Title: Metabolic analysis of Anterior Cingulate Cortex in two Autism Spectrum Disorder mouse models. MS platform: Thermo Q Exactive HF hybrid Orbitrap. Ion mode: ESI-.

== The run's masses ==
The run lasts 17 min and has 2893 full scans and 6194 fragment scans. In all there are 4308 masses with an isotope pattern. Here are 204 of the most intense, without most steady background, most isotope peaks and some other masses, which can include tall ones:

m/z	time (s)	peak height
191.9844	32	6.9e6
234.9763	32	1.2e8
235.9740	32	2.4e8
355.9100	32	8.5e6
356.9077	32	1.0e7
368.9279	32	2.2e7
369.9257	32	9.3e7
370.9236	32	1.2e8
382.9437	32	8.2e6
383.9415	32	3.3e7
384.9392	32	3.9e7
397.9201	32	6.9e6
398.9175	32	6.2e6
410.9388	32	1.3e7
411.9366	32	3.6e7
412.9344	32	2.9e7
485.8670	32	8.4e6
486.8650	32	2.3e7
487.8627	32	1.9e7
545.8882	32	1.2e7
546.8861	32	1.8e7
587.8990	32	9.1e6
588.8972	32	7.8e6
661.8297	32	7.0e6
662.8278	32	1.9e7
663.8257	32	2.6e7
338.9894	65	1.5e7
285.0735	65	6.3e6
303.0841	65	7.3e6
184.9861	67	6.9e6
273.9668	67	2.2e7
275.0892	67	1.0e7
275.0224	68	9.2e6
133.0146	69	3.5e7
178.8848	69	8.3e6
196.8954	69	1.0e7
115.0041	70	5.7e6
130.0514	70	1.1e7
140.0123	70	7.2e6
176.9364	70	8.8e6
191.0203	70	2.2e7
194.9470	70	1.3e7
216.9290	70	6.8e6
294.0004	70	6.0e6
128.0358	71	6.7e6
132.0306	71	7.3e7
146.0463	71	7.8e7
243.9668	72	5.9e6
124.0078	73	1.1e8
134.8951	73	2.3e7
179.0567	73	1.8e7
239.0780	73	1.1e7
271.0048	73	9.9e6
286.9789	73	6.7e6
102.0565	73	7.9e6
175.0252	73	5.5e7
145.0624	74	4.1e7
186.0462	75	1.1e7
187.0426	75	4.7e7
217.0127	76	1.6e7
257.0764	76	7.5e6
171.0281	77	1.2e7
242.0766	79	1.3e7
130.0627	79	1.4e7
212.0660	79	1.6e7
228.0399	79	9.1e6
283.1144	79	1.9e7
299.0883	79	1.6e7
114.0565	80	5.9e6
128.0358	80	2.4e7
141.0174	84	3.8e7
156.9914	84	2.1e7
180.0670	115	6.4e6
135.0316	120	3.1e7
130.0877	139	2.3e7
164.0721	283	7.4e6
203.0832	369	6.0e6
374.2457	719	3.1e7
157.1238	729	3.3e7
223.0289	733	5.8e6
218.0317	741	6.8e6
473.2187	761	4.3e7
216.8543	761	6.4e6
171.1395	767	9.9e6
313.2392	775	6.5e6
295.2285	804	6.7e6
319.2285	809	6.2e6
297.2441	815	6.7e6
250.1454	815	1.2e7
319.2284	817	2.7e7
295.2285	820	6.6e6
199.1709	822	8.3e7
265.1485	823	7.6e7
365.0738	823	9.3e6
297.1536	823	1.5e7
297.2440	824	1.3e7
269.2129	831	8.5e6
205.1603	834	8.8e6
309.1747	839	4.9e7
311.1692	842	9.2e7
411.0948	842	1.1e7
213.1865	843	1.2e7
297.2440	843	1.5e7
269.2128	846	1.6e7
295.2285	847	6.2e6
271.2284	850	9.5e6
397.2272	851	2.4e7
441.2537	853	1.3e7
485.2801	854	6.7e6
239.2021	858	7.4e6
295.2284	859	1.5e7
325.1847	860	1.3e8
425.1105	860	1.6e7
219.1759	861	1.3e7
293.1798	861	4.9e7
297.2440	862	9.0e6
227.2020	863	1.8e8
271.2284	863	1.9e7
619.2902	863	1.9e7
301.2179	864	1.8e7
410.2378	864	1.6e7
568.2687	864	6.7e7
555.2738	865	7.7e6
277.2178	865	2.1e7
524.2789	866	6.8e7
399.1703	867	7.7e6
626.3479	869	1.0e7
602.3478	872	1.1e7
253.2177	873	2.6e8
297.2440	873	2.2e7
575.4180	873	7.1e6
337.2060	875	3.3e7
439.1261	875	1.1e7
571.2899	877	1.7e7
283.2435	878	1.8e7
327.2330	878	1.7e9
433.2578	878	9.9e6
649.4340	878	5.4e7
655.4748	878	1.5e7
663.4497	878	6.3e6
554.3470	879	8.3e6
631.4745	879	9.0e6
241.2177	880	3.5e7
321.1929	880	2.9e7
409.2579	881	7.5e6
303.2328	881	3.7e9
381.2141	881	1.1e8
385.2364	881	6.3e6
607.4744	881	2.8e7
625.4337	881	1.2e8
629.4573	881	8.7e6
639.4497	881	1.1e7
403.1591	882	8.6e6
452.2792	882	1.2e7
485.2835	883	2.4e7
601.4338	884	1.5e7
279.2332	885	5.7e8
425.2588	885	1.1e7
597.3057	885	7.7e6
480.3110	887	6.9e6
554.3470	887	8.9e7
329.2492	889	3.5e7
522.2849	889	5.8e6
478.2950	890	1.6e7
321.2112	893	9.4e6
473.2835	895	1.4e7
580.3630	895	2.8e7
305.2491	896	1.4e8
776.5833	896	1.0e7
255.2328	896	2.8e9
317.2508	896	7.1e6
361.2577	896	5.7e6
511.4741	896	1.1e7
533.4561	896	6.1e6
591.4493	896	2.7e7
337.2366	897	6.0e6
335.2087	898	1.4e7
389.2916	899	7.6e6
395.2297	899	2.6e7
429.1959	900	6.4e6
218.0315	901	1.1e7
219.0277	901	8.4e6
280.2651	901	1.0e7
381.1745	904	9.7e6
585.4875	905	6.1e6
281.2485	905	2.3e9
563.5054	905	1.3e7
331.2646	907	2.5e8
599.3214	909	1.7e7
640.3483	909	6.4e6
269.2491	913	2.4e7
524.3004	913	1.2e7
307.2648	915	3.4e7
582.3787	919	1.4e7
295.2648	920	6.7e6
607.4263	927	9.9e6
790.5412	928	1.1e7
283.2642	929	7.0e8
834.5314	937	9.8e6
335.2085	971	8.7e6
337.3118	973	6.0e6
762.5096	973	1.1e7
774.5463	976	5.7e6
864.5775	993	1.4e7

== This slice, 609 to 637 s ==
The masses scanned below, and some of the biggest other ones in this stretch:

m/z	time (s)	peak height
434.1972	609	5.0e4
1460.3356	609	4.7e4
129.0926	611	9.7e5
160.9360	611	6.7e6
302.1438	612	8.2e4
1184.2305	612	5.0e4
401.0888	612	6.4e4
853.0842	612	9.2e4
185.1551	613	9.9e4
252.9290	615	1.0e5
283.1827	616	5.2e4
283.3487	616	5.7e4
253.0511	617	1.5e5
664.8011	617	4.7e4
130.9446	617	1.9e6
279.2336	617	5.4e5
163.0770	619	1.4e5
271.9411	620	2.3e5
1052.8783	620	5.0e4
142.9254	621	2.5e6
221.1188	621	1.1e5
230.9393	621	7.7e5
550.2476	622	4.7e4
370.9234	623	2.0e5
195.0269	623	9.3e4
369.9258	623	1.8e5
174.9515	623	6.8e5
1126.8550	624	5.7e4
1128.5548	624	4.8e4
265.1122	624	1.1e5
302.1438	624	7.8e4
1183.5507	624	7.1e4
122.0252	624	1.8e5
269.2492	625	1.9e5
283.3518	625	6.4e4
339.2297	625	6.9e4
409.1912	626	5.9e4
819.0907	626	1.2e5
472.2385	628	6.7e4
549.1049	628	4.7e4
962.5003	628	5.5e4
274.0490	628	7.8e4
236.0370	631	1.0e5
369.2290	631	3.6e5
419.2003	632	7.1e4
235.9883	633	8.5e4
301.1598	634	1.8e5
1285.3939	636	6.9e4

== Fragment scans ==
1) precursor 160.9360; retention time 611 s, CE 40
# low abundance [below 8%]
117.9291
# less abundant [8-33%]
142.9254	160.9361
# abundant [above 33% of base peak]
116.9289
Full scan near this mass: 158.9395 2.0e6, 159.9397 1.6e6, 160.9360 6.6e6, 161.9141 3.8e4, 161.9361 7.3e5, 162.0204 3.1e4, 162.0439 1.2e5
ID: Likely inorganic or metal-containing ion.

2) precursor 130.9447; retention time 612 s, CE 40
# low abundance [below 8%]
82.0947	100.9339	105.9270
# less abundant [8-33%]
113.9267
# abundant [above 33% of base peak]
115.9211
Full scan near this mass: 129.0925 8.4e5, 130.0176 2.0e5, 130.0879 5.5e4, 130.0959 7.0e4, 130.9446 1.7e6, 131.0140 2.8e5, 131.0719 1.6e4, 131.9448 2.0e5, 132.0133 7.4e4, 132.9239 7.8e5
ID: Likely inorganic or metal-containing ion.

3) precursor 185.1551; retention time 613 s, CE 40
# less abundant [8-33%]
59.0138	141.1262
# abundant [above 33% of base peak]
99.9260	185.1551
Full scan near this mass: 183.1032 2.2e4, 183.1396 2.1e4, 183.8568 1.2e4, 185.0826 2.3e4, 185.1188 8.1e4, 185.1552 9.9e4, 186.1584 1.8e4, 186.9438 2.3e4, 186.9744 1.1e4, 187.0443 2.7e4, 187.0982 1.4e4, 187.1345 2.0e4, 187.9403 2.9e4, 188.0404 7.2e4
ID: C11H21O2-; most likely C11H22O2 as [M-H]-. No structure assigned. The spectrum may be mixed.

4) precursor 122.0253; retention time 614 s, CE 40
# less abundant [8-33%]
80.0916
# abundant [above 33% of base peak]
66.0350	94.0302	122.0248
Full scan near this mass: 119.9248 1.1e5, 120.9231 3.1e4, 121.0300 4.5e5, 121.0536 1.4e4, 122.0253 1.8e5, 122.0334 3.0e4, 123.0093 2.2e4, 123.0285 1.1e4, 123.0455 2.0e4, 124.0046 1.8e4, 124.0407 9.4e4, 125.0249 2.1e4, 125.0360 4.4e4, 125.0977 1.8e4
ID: C6H4NO2-; most likely C6H5NO2 as [M-H]-. No structure assigned.
Assigned peaks:
66.0350 = C4H4N-
94.0302 = C5H4NO-
122.0248 = precursor

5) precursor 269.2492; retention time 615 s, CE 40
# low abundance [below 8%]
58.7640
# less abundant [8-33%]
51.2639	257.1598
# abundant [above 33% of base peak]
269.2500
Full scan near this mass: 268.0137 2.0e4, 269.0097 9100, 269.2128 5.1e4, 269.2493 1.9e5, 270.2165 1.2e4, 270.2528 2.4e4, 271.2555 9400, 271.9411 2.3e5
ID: Composition C17H33O2-; not identified further. A better scan would help confirm this.

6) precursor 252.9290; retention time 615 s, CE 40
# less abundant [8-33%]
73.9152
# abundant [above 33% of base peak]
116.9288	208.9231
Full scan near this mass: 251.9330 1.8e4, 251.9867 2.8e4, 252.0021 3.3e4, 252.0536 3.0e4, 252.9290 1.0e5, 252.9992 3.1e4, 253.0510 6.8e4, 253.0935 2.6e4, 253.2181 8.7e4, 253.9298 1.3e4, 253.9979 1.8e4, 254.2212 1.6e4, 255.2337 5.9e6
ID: Likely inorganic or metal-containing ion. A better scan would help confirm this. The spectrum may be mixed.

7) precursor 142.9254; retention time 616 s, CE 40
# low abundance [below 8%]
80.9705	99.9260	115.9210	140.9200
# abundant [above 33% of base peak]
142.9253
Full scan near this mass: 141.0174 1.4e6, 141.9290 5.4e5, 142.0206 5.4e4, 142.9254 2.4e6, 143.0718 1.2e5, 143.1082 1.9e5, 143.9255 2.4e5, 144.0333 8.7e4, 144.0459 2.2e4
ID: Best ion formula, uncertain: C3BrN2-. A better scan would help confirm this.

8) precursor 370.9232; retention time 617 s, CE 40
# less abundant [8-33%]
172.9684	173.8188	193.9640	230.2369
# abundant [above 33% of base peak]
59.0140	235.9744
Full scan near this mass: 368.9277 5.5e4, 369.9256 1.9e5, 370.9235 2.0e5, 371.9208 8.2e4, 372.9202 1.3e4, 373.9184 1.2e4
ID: Likely inorganic or metal-containing ion.

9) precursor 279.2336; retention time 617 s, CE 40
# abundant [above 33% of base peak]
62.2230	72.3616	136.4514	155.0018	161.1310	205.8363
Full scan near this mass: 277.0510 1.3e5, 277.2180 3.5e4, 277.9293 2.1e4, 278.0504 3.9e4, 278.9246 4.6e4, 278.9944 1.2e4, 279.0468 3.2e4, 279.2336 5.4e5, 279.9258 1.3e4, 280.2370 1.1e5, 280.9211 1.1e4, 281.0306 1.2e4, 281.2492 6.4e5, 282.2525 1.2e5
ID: Composition C18H31O2-; not identified further. Some main peaks are unassigned, so the spectrum may be mixed.

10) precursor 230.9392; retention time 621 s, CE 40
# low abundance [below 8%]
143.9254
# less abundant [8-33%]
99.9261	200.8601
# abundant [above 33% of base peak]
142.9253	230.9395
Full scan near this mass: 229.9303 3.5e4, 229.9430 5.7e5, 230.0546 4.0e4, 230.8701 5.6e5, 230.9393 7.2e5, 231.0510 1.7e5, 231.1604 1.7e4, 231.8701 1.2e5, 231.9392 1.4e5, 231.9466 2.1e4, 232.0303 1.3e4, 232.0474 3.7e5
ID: Likely inorganic or metal-containing ion. The spectrum may be mixed.

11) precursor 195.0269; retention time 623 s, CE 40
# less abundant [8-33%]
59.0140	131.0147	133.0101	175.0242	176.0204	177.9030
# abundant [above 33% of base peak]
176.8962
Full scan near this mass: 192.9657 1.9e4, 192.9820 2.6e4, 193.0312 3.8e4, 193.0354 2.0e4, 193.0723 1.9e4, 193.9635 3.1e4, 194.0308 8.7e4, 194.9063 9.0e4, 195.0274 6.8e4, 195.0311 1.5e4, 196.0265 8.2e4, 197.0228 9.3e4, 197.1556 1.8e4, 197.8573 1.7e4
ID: Likely inorganic or metal-containing ion. A better scan would help confirm this. The spectrum may be mixed.

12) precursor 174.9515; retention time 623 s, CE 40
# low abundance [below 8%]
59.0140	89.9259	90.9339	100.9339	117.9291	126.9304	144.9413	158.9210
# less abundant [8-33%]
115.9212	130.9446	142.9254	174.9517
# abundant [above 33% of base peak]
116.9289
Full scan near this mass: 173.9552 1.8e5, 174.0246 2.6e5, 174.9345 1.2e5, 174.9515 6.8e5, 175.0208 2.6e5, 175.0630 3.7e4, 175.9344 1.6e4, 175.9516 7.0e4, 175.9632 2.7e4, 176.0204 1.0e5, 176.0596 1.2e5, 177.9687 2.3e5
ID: Likely inorganic or metal-containing ion.

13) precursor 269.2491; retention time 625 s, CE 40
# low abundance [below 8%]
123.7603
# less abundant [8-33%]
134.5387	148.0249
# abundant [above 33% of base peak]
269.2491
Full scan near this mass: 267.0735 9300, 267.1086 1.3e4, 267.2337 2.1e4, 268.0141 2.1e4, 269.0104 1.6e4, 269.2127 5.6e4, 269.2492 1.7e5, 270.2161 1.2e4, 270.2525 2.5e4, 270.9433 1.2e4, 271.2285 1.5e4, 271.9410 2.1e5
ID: Composition C17H33O2-; not identified further. A better scan would help confirm this.

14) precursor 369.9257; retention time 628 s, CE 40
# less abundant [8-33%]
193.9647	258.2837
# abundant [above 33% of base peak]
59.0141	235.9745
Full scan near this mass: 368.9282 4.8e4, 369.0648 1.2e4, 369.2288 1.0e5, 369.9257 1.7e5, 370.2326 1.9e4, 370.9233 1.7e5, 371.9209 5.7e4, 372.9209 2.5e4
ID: Likely inorganic or metal-containing ion.

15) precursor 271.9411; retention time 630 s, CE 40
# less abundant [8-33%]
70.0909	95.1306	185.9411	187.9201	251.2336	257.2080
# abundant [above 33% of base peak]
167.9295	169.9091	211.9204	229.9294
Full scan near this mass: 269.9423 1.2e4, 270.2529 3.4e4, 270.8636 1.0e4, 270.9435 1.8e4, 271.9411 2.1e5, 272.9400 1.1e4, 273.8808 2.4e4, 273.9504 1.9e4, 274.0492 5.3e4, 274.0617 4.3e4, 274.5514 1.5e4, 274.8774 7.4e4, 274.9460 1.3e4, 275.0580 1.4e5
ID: Likely inorganic or metal-containing ion.

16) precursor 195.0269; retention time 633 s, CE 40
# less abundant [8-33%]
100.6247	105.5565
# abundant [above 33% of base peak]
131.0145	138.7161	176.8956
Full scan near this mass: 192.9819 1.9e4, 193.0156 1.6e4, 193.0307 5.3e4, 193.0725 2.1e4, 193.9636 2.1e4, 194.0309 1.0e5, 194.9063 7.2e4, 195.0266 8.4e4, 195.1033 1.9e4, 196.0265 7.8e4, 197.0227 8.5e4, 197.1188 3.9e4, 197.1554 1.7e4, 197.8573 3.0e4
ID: Likely inorganic or metal-containing ion. A better scan would help confirm this. The spectrum may be mixed.

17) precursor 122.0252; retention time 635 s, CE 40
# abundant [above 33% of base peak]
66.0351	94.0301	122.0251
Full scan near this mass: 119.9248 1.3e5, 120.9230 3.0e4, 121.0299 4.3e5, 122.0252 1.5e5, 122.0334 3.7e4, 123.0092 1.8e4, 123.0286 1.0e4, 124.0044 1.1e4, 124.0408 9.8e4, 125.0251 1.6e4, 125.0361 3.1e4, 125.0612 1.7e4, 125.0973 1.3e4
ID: C6H4NO2-; most likely C6H5NO2 as [M-H]-. No structure assigned.
Candidates for C6H5NO2 [M-H]-, with the chance of each:
1H-pyrrole-2,5-dicarbaldehyde, O=Cc1ccc(C=O)[nH]1 8%
1H-pyrrole-2,4-dicarbaldehyde, O=Cc1c[nH]c(C=O)c1 5%
not listed 87%
Assigned peaks:
66.0351 = C4H4N-
94.0301 = C5H4NO-
122.0251 = precursor

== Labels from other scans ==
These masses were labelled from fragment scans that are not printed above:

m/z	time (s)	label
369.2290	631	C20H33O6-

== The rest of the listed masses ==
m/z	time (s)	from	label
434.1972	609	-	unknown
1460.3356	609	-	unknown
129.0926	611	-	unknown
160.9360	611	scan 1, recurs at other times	probably an inorganic or metal-containing ion (perhaps background, or a peak's tail)
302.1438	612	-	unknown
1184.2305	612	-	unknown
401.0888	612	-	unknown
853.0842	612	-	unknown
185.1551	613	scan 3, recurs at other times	probably C11H22O2 [M-H]- (the spectrum may be mixed) (perhaps background, or a peak's tail)
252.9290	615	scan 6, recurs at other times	probably an inorganic or metal-containing ion (perhaps background, or a peak's tail)
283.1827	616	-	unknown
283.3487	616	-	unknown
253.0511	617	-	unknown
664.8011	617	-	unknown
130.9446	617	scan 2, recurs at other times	probably an inorganic or metal-containing ion (perhaps background, or a peak's tail)
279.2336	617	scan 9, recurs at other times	probably C18H31O2- (the spectrum may be mixed) (perhaps background, or a peak's tail)
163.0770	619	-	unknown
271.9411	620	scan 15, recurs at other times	probably an inorganic or metal-containing ion (perhaps background, or a peak's tail)
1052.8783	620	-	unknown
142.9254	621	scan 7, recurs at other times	tentatively C3BrN2- (perhaps background, or a peak's tail)
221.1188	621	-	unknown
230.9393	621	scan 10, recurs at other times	probably an inorganic or metal-containing ion (perhaps background, or a peak's tail)
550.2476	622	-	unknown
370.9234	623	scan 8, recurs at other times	probably an inorganic or metal-containing ion (perhaps background, or a peak's tail)
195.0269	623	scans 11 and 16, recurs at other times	probably an inorganic or metal-containing ion (perhaps background, or a peak's tail)
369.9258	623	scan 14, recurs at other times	probably an inorganic or metal-containing ion (perhaps background, or a peak's tail)
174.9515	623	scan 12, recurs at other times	probably an inorganic or metal-containing ion (perhaps background, or a peak's tail)
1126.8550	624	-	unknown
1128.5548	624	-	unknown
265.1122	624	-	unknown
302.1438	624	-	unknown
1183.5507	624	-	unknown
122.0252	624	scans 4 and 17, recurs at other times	probably C6H5NO2 [M-H]- (perhaps background, or a peak's tail)
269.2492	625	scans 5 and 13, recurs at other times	probably C17H33O2- (perhaps background, or a peak's tail)
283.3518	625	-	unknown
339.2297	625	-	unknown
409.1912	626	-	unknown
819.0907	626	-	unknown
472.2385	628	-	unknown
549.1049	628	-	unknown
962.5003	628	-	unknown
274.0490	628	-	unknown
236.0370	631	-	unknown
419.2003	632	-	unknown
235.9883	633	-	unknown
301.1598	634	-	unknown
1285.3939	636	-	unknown